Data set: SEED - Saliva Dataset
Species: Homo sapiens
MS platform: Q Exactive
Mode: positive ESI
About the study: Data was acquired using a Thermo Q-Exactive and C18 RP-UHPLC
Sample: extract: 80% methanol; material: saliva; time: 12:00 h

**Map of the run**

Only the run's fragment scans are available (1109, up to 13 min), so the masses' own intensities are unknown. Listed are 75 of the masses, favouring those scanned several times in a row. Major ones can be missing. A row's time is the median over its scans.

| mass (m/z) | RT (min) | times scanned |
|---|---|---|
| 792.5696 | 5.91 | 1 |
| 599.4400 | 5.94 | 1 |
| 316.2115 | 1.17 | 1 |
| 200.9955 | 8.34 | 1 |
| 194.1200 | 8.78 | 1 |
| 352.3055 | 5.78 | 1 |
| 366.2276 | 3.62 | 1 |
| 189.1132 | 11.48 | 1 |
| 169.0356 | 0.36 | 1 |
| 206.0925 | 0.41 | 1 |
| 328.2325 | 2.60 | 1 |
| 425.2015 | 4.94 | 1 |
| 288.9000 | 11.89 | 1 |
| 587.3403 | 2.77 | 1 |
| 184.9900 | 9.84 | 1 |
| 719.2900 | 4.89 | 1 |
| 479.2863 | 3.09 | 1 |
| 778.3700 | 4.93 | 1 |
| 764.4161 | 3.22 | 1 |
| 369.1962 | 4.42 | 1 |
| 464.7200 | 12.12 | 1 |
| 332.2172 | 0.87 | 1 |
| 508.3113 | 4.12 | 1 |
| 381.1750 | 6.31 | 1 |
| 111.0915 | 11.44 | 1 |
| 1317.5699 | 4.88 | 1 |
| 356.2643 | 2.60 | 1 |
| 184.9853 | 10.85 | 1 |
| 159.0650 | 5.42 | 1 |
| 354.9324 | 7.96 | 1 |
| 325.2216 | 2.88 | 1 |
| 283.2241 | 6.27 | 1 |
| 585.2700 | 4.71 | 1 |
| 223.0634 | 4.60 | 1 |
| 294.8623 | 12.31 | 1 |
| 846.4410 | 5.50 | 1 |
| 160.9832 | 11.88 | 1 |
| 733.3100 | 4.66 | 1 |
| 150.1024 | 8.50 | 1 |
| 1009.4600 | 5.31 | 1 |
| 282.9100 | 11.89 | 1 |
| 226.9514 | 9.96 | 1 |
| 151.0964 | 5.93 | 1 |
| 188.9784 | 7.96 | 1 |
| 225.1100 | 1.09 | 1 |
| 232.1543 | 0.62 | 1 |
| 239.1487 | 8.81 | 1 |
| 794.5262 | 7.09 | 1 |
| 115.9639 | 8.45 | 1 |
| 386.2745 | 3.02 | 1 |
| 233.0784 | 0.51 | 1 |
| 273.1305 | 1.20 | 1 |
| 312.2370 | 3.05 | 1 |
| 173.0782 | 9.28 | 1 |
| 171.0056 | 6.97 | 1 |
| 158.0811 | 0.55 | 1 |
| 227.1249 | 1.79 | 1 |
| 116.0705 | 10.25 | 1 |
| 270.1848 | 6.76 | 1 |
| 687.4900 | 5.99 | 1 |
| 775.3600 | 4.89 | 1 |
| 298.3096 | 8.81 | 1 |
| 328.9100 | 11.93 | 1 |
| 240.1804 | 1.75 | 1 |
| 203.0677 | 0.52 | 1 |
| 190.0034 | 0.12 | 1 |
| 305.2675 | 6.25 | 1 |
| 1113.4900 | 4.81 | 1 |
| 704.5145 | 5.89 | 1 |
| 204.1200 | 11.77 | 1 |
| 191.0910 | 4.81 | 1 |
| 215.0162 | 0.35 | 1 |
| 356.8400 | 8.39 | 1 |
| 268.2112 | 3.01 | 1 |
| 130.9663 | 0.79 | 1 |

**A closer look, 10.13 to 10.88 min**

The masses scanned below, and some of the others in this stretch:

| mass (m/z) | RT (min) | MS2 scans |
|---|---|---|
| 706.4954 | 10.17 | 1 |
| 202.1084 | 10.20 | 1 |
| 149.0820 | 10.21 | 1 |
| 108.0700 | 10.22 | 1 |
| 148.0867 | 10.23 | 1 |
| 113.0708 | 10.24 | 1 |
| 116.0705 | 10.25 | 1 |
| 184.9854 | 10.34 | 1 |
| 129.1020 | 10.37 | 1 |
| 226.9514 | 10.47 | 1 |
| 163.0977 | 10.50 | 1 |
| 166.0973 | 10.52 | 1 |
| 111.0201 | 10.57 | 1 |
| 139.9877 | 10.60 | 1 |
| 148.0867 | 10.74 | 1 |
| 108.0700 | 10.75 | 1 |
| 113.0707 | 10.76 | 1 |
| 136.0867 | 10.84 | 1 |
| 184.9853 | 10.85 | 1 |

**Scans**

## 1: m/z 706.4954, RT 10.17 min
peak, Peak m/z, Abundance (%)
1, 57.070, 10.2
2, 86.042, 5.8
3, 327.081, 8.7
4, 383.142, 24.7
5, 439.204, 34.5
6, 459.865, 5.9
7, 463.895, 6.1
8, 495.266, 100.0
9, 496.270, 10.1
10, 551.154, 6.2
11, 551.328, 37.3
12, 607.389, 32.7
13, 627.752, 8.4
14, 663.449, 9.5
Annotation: Low-mass fragments fit 57.070 C4H9+. Ranked ion formulas (unconfirmed): C44H69NO4P+ 0.19. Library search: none.

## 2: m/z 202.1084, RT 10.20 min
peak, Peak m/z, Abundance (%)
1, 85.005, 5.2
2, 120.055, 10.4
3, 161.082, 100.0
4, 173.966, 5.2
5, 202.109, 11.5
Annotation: Ion formula C10H12N5+; adduct and structure open. Confidence 0.99.
Assigned peaks: 202.109 = precursor | 161.082 = C8H9N4+ | 120.055 = C6H6N3+

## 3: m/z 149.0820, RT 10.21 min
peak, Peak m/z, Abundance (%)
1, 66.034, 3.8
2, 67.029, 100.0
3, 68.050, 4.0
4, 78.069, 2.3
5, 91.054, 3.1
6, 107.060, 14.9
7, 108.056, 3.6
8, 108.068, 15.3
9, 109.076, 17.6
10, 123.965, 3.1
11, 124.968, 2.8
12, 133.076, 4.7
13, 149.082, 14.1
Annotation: Ion formula C7H9N4+; adduct and structure open. Confidence 1.00.
Assigned peaks: 149.082 = precursor | 109.076 = C6H9N2+ | 108.068 = C6H8N2+• | 107.060 = C6H7N2+ | 67.029 = C3H3N2+

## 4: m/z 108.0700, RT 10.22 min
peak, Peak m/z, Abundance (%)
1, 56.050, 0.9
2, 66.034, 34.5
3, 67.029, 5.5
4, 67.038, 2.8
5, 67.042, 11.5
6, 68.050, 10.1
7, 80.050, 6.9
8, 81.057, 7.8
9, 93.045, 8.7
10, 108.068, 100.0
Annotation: Low-mass fragments fit 93.045 C5H5N2+, 80.050 C5H6N+, 68.050 C4H6N+, 67.029 C3H3N2+, 66.034 C4H4N+. No formula scored well. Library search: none.

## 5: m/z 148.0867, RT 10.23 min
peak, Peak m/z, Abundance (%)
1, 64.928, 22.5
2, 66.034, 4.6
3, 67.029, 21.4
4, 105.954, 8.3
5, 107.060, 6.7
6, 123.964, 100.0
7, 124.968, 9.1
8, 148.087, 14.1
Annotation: Tentative composition C8H10N3+. Much of the strong signal is not assigned to this ion.

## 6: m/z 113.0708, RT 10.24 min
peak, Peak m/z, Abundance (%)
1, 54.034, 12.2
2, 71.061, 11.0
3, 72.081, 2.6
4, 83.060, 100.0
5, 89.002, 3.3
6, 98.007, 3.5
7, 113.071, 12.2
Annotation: Ion formula C5H9N2O+; adduct and structure open. Confidence 1.00.
Assigned peaks: 113.071 = precursor | 83.060 = C4H7N2+ | 71.061 = C3H7N2+ | 54.034 = C3H4N+
Chance of each structure for C5H8N2O [M+H]+: 2H-pyrimidin-1-ylmethanol, OCN1C=CC=NC1: 24% | N#CCCN1COC1 (in silico): 3% | other: 73%

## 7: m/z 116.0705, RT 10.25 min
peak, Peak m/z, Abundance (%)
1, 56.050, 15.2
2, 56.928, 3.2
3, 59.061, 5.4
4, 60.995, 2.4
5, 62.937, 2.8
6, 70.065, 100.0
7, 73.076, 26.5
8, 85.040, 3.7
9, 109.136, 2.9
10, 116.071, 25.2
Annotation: C5H9NO2, seen as [M+H]+; assigned to Proline, O=C(O)C1CCCN1. Confidence 0.92.
Assigned peaks: 116.071 = precursor | 70.065 = C4H8N+ pyrrolinium (proline/pyrrolidine immonium) | 56.050 = C3H6N+
Chance of each structure for C5H9NO2 [M+H]+: Proline, O=C(O)C1CCCN1: 92% | other: 8%

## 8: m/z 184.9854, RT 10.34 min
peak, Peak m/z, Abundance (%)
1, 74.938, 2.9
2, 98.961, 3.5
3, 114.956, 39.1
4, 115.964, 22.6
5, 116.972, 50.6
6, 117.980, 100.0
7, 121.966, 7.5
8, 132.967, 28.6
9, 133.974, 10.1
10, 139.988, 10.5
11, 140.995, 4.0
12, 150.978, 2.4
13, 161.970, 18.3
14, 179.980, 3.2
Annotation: Likely inorganic or metal-containing ion. Confidence 0.80.

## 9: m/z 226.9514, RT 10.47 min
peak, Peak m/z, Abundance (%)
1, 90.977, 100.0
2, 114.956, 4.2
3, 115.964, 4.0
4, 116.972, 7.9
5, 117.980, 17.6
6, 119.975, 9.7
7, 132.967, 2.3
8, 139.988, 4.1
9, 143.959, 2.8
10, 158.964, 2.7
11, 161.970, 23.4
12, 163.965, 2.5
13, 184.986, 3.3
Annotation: Likely salt cluster ion. Confidence 0.80.

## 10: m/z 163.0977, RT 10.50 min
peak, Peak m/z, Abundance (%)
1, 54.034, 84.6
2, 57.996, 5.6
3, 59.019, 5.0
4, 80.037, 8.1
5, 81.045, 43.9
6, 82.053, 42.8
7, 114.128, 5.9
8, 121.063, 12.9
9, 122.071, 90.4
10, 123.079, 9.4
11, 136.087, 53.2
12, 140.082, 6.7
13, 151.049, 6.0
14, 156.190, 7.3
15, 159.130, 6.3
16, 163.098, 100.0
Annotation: Ion formula C8H11N4+; adduct and structure open. Confidence 1.00.
Assigned peaks: 163.098 = precursor | 136.087 = C7H10N3+ | 123.079 = C6H9N3+• | 122.071 = C6H8N3+ | 121.063 = C6H7N3+• | 81.045 = C4H5N2+ | 54.034 = C3H4N+

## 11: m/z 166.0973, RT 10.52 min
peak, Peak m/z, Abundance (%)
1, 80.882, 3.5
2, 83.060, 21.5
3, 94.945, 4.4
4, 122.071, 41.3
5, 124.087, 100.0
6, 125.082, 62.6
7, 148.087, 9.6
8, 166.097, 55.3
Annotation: C8H12N3O+; most likely C8H11N3O as [M+H]+. No structure assigned. Confidence 0.88.
Assigned peaks: 166.097 = precursor | 148.087 = C8H10N3+ | 124.087 = C6H10N3+ | 122.071 = C6H8N3+ | 83.060 = C4H7N2+
Chance of each structure for C8H11N3O [M+H]+: N-[(2-methylpyrimidin-4-yl)methyl]acetamide, CC(=O)NCc1ccnc(C)n1: 5% | CC(=O)Cc1cnc(C)nc1N (in silico): 5% | Cc1ncc(CCC=O)c(N)n1 (in silico): 3% | other: 87%

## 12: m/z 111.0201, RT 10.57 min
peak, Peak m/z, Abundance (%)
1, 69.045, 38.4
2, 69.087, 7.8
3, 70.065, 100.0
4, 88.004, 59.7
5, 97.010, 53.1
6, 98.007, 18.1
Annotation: No formula scored well. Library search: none.

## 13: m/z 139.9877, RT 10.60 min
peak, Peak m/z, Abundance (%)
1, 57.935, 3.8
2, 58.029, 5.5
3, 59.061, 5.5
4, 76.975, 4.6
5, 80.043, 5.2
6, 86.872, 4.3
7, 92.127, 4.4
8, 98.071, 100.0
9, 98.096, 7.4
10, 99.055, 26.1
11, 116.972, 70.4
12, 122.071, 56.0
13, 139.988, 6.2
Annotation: Likely inorganic or metal-containing ion. This scan alone may not settle the call. Confidence 0.78.

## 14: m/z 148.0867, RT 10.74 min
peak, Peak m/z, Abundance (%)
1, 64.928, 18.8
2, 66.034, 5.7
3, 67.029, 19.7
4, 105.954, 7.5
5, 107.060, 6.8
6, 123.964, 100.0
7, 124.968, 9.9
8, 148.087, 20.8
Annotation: Tentative composition C8H10N3+. Much of the strong signal is not assigned to this ion.

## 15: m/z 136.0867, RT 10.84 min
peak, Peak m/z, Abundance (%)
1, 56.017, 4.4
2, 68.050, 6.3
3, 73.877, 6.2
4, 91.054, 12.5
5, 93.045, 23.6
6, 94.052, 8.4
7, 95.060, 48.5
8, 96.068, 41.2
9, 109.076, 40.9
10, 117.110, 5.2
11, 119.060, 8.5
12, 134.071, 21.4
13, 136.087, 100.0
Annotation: Ion formula C7H10N3+; adduct and structure open. Confidence 1.00.
Assigned peaks: 136.087 = precursor | 119.060 = C7H7N2+ | 109.076 = C6H9N2+ | 95.060 = C5H7N2+ | 94.052 = C5H6N2+• | 93.045 = C5H5N2+ | 68.050 = C4H6N+

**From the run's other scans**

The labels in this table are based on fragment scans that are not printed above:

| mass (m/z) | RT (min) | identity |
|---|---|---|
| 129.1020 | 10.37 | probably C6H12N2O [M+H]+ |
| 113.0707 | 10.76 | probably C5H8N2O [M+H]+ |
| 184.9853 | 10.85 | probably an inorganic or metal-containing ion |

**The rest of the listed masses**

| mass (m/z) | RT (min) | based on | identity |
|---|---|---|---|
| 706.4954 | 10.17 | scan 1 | unknown |
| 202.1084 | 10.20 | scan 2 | C10H12N5+ |
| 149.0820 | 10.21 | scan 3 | C7H9N4+ |
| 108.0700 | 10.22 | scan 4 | unknown |
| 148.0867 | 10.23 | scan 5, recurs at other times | tentatively C8H10N3+ (the spectrum may be mixed) (perhaps background, or a peak's tail) |
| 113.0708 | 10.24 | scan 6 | C5H9N2O+ |
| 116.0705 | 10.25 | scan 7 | Proline, C5H9NO2 [M+H]+ |
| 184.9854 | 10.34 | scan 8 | probably an inorganic or metal-containing ion |
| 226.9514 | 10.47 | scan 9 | probably a salt cluster ion |
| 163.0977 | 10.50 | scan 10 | C8H11N4+ |
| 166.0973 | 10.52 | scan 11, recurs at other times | probably C8H11N3O [M+H]+ (perhaps background, or a peak's tail) |
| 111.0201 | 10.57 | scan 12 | unknown |
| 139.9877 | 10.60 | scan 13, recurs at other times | probably an inorganic or metal-containing ion (perhaps background, or a peak's tail) |
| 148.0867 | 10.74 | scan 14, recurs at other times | tentatively C8H10N3+ (the spectrum may be mixed) (perhaps background, or a peak's tail) |
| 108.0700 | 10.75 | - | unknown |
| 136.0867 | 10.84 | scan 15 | C7H10N3+ |